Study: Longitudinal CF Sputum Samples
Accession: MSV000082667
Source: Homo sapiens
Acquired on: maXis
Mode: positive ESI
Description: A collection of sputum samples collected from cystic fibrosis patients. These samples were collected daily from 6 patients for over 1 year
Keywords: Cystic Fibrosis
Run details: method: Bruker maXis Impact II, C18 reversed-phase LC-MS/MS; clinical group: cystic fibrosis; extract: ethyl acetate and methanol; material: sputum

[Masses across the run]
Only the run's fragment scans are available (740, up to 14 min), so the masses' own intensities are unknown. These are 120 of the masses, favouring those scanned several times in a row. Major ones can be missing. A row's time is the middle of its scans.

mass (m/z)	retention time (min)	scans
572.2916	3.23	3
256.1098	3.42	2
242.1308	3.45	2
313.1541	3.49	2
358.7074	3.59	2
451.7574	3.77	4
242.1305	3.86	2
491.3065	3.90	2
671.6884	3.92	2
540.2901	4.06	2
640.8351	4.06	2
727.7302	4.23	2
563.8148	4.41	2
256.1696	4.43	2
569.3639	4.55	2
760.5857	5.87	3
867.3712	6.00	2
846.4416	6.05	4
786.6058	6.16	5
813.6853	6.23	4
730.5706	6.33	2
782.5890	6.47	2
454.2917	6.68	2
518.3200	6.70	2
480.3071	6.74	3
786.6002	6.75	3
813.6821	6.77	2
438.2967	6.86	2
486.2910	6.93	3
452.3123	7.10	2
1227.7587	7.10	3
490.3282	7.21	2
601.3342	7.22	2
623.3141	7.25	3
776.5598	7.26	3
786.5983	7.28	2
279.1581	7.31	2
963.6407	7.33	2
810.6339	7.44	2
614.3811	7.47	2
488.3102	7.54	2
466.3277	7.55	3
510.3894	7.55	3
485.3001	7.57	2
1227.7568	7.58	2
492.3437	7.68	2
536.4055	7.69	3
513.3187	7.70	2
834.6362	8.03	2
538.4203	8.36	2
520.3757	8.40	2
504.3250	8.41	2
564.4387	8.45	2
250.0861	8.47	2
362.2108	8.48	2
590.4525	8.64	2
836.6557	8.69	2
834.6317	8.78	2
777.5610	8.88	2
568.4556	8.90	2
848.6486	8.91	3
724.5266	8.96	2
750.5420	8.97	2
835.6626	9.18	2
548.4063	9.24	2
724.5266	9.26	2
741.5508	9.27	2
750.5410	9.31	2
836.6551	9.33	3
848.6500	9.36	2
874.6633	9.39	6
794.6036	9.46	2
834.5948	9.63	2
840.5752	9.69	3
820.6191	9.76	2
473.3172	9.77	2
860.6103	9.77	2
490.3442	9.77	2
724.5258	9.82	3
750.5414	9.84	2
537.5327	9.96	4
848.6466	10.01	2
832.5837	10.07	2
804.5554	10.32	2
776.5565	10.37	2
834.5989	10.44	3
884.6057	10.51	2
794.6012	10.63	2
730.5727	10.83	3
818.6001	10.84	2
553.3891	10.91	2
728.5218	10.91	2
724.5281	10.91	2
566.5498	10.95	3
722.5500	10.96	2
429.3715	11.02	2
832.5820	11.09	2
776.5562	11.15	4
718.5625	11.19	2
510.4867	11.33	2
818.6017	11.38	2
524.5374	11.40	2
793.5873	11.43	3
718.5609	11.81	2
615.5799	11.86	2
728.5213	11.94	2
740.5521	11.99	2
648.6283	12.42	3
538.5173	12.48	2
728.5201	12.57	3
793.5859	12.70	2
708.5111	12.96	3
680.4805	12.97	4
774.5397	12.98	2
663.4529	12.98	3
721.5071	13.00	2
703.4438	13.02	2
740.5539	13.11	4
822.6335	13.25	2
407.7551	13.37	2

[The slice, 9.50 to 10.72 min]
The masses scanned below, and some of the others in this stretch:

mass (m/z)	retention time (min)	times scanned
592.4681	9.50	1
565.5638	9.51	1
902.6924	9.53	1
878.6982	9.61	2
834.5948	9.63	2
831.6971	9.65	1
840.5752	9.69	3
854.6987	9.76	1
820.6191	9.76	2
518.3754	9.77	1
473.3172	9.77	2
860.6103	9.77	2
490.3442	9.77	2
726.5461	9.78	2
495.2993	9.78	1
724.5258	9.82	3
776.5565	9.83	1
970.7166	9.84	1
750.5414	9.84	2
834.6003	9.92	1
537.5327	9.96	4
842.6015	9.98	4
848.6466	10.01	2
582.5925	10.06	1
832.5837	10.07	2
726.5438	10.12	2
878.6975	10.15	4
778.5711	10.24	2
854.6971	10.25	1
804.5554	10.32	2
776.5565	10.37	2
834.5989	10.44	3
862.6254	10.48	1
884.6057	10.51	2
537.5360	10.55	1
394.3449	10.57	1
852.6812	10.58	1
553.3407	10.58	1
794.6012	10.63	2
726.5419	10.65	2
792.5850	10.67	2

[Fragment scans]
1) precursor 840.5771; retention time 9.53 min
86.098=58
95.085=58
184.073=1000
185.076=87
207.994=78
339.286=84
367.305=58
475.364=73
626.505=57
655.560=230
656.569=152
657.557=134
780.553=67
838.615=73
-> A weak lead: PS 40:4, C46H82NO10P, [M+H]+.
Peak assignments: 780.553: C44H79NO8P+ (C2H4O2 lost); 657.557: C39H78O5P+; 475.364: C26H51O7+; 367.305: C26H39O+; 95.085: C7H11+; 86.098: C5H12N+

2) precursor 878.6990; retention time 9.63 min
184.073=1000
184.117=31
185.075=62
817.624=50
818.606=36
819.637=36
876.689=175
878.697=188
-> Ion C52H97NO7P+, likely [M+H]+ of C52H96NO7P; structure open.

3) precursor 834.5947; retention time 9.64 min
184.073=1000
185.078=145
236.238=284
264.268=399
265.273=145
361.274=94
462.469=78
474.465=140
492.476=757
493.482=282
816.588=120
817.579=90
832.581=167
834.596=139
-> [M+H]+ of PC 40:6, C48H84NO8P (rule-based lipid annotation).
Peak assignments: 834.596: C48H85NO8P+ (precursor); 817.579: C48H82O8P+ (NH3 lost); 816.588: C48H83NO7P+ (H2O lost); 474.465: C32H60NO+; 462.469: C31H60NO+; 361.274: C23H37O3+; 264.268: C18H34N+; 236.238: C16H30N+

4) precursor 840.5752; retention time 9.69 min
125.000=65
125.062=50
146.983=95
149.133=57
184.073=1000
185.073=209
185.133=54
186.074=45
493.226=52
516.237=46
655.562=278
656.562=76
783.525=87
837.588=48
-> Probably PS 40:4, C46H82NO10P, as [M+H]+.
Peak assignments: 783.525: C43H76O10P+ (C3H7N lost); 516.237: C24H39NO9P+; 493.226: C22H38O10P+; 185.133: C14H17+; 149.133: C11H17+; 146.983: C4H4O4P+; 125.000: C2H6O4P+

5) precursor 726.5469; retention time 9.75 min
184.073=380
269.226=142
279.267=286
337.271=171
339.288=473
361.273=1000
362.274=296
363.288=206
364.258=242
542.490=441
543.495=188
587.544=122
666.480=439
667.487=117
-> Ion C41H77NO7P+, likely [M+H]+ of C41H76NO7P; structure open. A better scan would help confirm this.
Peak assignments: 587.544: C39H71O3+; 364.258: C18H39NO4P+; 363.288: C23H39O3+; 361.273: C23H37O3+; 339.288: C21H39O3+; 337.271: C21H37O3+; 279.267: C19H35O+; 269.226: C20H29+

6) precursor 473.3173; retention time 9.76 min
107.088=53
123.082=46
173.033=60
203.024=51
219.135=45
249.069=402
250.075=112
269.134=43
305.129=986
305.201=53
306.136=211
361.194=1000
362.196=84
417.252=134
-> Ion C29H46O3P+, likely [M+H]+ of C29H45O3P; structure open. Likely class: Benzene and substituted derivatives.
Chance of each structure for C29H45O3P [M+H]+: CC(C)(C)c1ccc(OP(C)(=O)Oc2ccc(C(C)(C)C)cc2C(C)(C)C)c(C(C)(C)C)c1, p=0.25; bis(2,4-ditert-butylphenyl) methyl phosphite, COP(Oc1ccc(C(C)(C)C)cc1C(C)(C)C)Oc1ccc(C(C)(C)C)cc1C(C)(C)C, p=0.14; Cc1cc(C(C)(C)C)c(OP(O)Oc2ccc(C(C)(C)C)cc2C(C)(C)C)c(C(C)(C)C)c1, p=0.11; something else, p=0.50
Peak assignments: 361.194: C21H30O3P+; 305.129: C17H22O3P+; 269.134: C14H22O3P+

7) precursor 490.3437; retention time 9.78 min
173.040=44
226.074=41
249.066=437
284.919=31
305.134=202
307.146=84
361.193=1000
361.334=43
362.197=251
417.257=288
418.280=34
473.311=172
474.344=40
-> Comes out with scan 6, and together they fit one molecule, C29H45O3P, as [M+H]+ there and [M+NH4]+ here. That would make the ion C29H49NO3P+.
Chance of each structure for C29H45O3P [M+NH4]+: CC(C)(C)c1ccc(OP(C)(=O)Oc2ccc(C(C)(C)C)cc2C(C)(C)C)c(C(C)(C)C)c1, p=0.24; bis(2,4-ditert-butylphenyl) methyl phosphite, COP(Oc1ccc(C(C)(C)C)cc1C(C)(C)C)Oc1ccc(C(C)(C)C)cc1C(C)(C)C, p=0.07; something else, p=0.69
Peak assignments: 417.257: C25H38O3P+ (C4H11N lost); 361.193: C21H30O3P+; 307.146: C17H24O3P+; 305.134: C17H22O3P+; 249.066: C13H14O3P+

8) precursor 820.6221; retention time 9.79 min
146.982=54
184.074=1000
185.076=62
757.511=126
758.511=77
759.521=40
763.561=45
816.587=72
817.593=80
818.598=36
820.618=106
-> A weak lead: PC O-40:6, C48H86NO7P, [M+H]+. A better scan would help confirm this.
Peak assignments: 820.618: C48H87NO7P+ (precursor); 763.561: C45H80O7P+ (C3H7N lost)

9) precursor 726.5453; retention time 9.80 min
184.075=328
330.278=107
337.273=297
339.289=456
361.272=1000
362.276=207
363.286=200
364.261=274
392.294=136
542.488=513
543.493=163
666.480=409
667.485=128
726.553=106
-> Ion C41H77NO7P+, likely [M+H]+ of C41H76NO7P; structure open. A better scan would help confirm this.
Peak assignments: 726.553: C41H77NO7P+ (precursor); 361.272: C23H37O3+; 339.289: C21H39O3+; 337.273: C21H37O3+

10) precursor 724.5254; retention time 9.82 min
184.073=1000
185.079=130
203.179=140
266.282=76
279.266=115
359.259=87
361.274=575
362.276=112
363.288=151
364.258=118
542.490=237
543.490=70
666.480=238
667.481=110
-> The ion is C41H75NO7P+.
Peak assignments: 363.288: C23H39O3+; 361.274: C23H37O3+; 359.259: C23H35O3+; 279.266: C19H35O+; 266.282: C18H36N+; 203.179: C15H23+

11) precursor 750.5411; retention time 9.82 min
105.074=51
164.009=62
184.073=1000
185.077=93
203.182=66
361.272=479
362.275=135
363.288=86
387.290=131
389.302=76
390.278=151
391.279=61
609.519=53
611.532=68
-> The ion is C43H77NO7P+. Likely class: Glycerophospholipids.
Peak assignments: 387.290: C25H39O3+; 363.288: C23H39O3+; 361.272: C23H37O3+; 203.182: C15H23+

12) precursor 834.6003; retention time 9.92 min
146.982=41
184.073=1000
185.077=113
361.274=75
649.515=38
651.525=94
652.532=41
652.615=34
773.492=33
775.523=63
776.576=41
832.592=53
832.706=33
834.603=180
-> Ion C48H85NO8P+, likely [M+H]+ of C48H84NO8P; structure open. Likely class: Glycerophospholipids.
Peak assignments: 834.603: C48H85NO8P+ (precursor); 775.523: C45H76O8P+ (C3H9N lost); 361.274: C23H37O3+

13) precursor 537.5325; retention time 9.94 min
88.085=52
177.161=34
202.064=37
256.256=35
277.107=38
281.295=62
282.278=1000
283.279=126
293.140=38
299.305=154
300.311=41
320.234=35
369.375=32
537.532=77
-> [M+H]+ of C34H68N2O2; a weak lead is N-[2-(hexadecanoylamino)ethyl]hexadecanamide, CCCCCCCCCCCCCCCC(=O)NCCNC(=O)CCCCCCCCCCCCCCC or something close to it. Likely class: Fatty Acyls.
Peak assignments: 537.532: C34H69N2O2+ (precursor); 299.305: C18H39N2O+; 282.278: C18H36NO+; 281.295: C18H37N2+

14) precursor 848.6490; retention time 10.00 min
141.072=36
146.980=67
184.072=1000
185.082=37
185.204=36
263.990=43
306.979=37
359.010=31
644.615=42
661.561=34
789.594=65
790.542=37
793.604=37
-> Tentative composition C50H91NO7P+.

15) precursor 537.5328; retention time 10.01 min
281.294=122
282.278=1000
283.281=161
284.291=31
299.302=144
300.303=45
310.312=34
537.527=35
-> [M+H]+ of C34H68N2O2; a weak lead is N-[2-(hexadecanoylamino)ethyl]hexadecanamide, CCCCCCCCCCCCCCCC(=O)NCCNC(=O)CCCCCCCCCCCCCCC or something close to it. Likely class: Fatty Acyls.
Peak assignments: 282.278: C18H36NO+; 281.294: C18H37N2+

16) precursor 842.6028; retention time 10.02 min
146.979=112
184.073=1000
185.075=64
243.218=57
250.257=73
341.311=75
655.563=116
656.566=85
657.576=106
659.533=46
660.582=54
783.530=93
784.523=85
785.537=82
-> A weak lead: PC O-42:9, C50H84NO7P, [M+H]+.
Peak assignments: 784.523: C46H75NO7P+ (C4H10 lost); 783.530: C47H76O7P+ (C3H9N lost); 656.566: C42H74NO4+

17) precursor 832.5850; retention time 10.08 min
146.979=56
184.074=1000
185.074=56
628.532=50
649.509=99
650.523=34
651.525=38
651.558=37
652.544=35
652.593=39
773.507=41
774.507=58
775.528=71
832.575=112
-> Ion C48H83NO8P+, likely [M+H]+ of C48H82NO8P; structure open. Likely class: Glycerophospholipids.
Peak assignments: 775.528: C45H76O8P+ (C3H7N lost); 774.507: C44H73NO8P+ (C4H10 lost); 773.507: C45H74O8P+ (C3H9N lost); 628.532: C40H70NO4+

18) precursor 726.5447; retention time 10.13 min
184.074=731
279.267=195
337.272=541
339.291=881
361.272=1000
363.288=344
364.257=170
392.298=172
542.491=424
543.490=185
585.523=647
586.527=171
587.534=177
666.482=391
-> Tentative composition C41H77NO7P+. Likely class: Glycerophospholipids.
Peak assignments: 666.482: C38H69NO6P+ (C3H8O lost); 585.523: C39H69O3+; 363.288: C23H39O3+; 361.272: C23H37O3+; 339.291: C21H39O3+; 337.272: C21H37O3+; 279.267: C19H35O+

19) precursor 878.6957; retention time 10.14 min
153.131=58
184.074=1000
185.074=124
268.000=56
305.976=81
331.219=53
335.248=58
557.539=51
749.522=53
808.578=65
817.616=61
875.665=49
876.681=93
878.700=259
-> Ion C52H97NO7P+, likely [M+H]+ of C52H96NO7P; structure open.

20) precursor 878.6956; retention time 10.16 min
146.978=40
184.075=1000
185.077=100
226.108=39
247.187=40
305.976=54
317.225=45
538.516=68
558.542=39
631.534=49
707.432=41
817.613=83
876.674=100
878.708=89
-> Ion C52H97NO7P+, likely [M+H]+ of C52H96NO7P; structure open. Likely class: Glycerophospholipids.

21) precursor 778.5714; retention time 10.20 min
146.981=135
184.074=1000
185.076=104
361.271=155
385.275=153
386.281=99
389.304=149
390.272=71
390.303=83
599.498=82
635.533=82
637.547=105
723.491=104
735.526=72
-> Tentative composition C45H81NO7P+. Likely class: Glycerophospholipids.
Peak assignments: 390.303: C24H40NO3+; 389.304: C25H41O3+; 386.281: C21H41NO3P+; 361.271: C23H37O3+

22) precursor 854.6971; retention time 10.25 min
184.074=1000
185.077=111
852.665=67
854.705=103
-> ether phosphatidylcholine; PC O-42:3; C50H96NO7P; [M+H]+.

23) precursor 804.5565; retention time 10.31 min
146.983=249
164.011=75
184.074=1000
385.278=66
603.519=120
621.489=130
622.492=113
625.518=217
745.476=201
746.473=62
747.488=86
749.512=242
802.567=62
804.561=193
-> Ion C46H79NO8P+, likely [M+H]+ of C46H78NO8P; structure open. Likely class: Glycerophospholipids.
Peak assignments: 804.561: C46H79NO8P+ (precursor); 749.512: C43H74O8P+ (C3H5N lost); 746.473: C42H69NO8P+ (C4H10 lost); 745.476: C43H70O8P+ (C3H9N lost); 164.011: C4H7NO4P+

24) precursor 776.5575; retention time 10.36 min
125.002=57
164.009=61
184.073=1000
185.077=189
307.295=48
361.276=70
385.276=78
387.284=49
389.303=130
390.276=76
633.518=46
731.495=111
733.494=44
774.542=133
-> Tentative composition C45H79NO7P+.
Peak assignments: 389.303: C25H41O3+; 361.276: C23H37O3+; 125.002: C2H6O4P+

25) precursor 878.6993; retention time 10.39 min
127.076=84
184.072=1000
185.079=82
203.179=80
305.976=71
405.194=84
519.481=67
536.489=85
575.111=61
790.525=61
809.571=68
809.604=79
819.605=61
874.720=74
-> Probably PC O-44:5, C52H96NO7P, as [M+H]+.
Peak assignments: 536.489: C37H62NO+; 519.481: C34H63O3+; 203.179: C15H23+; 127.076: C7H11O2+

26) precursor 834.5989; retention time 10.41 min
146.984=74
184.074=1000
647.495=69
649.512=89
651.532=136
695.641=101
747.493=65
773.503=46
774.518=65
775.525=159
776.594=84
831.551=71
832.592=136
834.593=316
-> Probably PC 40:6, C48H84NO8P, as [M+H]+.
Peak assignments: 776.594: C46H83NO6P+ (C2H2O2 lost); 775.525: C45H76O8P+ (C3H9N lost); 747.493: C43H72O8P+ (C5H13N lost); 695.641: C47H83O3+; 146.984: C4H4O4P+

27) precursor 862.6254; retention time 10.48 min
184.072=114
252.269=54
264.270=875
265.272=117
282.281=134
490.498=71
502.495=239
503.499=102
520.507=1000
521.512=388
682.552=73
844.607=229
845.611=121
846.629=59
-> Hex2Cer 18:1;O2/16:0, C46H87NO13, [M+H]+ (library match).
Peak assignments: 520.507: C34H66NO2+; 502.495: C34H64NO+; 490.498: C33H64NO+; 282.281: C18H36NO+; 264.270: C18H34N+; 252.269: C17H34N+

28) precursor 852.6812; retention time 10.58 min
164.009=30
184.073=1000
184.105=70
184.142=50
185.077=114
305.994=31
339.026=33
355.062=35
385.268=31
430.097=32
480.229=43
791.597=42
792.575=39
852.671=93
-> Tentative composition C50H95NO7P+.

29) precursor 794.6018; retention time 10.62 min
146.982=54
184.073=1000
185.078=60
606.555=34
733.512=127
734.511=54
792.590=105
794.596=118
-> Tentative composition C46H85NO7P+. Likely class: Glycerophospholipids.

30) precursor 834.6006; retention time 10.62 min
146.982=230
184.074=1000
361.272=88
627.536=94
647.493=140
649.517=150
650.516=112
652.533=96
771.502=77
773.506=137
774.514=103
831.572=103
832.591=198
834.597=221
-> Probably PC 40:6, C48H84NO8P, as [M+H]+.
Peak assignments: 834.597: C48H85NO8P+ (precursor); 361.272: C23H37O3+

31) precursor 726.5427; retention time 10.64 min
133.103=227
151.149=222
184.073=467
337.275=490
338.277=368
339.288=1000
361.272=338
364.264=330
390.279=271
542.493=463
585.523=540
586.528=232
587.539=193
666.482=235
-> Tentative composition C41H77NO7P+. Likely class: Glycerophospholipids.
Peak assignments: 666.482: C38H69NO6P+ (C3H8O lost); 585.523: C39H69O3+; 361.272: C23H37O3+; 339.288: C21H39O3+; 337.275: C21H37O3+; 151.149: C11H19+; 133.103: C10H13+

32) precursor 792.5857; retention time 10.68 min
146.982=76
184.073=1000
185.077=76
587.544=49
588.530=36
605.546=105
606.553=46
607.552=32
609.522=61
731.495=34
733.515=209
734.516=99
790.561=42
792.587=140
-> Tentative composition C46H83NO7P+. A better scan would help confirm this.
Peak assignments: 792.587: C46H83NO7P+ (precursor); 734.516: C42H73NO7P+ (C4H10 lost); 733.515: C43H74O7P+ (C3H9N lost); 587.544: C39H71O3+

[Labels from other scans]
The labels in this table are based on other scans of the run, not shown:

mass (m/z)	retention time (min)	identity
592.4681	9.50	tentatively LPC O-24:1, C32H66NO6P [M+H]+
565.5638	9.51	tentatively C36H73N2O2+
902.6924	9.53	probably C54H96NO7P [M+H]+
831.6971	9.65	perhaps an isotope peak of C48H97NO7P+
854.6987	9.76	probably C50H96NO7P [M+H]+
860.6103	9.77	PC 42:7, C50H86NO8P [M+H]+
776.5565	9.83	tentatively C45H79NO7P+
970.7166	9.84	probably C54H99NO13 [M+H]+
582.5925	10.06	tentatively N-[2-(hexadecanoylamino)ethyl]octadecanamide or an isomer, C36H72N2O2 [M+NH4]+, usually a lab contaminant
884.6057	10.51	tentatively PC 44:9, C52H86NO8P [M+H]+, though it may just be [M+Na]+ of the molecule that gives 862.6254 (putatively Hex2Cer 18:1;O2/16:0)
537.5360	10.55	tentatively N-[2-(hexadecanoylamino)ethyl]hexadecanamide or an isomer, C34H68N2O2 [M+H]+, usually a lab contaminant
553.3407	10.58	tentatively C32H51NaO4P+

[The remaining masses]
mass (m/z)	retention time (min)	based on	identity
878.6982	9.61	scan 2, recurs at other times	probably C52H96NO7P [M+H]+ (perhaps background, or a peak's tail)
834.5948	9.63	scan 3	PC 40:6, C48H84NO8P [M+H]+
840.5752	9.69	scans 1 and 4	likely PS 40:4, C46H82NO10P [M+H]+
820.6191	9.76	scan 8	tentatively PC O-40:6, C48H86NO7P [M+H]+
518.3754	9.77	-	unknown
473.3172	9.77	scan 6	probably C29H45O3P [M+H]+
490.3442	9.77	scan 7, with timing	probably [M+NH4]+ of the molecule that gives 473.3172 (C29H45O3P)
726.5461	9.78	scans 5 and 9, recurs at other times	probably C41H76NO7P [M+H]+ (perhaps background, or a peak's tail)
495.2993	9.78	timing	probably [M+Na]+ of the molecule that gives 473.3172 (C29H45O3P)
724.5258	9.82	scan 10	C41H75NO7P+
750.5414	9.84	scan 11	C43H77NO7P+
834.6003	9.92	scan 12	probably C48H84NO8P [M+H]+
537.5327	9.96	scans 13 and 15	tentatively N-[2-(hexadecanoylamino)ethyl]hexadecanamide or an isomer, C34H68N2O2 [M+H]+, usually a lab contaminant
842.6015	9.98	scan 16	tentatively PC O-42:9, C50H84NO7P [M+H]+
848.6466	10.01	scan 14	tentatively C50H91NO7P+
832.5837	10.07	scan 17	probably C48H82NO8P [M+H]+
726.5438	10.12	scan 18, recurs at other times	tentatively C41H77NO7P+ (perhaps background, or a peak's tail)
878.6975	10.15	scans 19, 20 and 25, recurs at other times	likely PC O-44:5, C52H96NO7P [M+H]+ (perhaps background, or a peak's tail)
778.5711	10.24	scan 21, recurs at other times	tentatively C45H81NO7P+ (perhaps background, or a peak's tail)
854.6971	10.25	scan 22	PC O-42:3, C50H96NO7P [M+H]+
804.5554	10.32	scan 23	probably C46H78NO8P [M+H]+
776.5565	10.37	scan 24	tentatively C45H79NO7P+
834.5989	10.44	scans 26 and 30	likely PC 40:6, C48H84NO8P [M+H]+
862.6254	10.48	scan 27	putatively Hex2Cer 18:1;O2/16:0, C46H87NO13 [M+H]+
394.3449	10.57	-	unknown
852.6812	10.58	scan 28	tentatively C50H95NO7P+
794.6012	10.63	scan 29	tentatively C46H85NO7P+
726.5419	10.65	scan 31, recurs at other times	tentatively C41H77NO7P+ (perhaps background, or a peak's tail)
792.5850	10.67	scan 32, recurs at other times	tentatively C46H83NO7P+ (perhaps background, or a peak's tail)

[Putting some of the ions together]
- At 9.77 min, 3 masses probably come from one molecule, C29H45O3P: 473.3172 [M+H]+, 495.2993 [M+Na]+ and 490.3442 [M+NH4]+.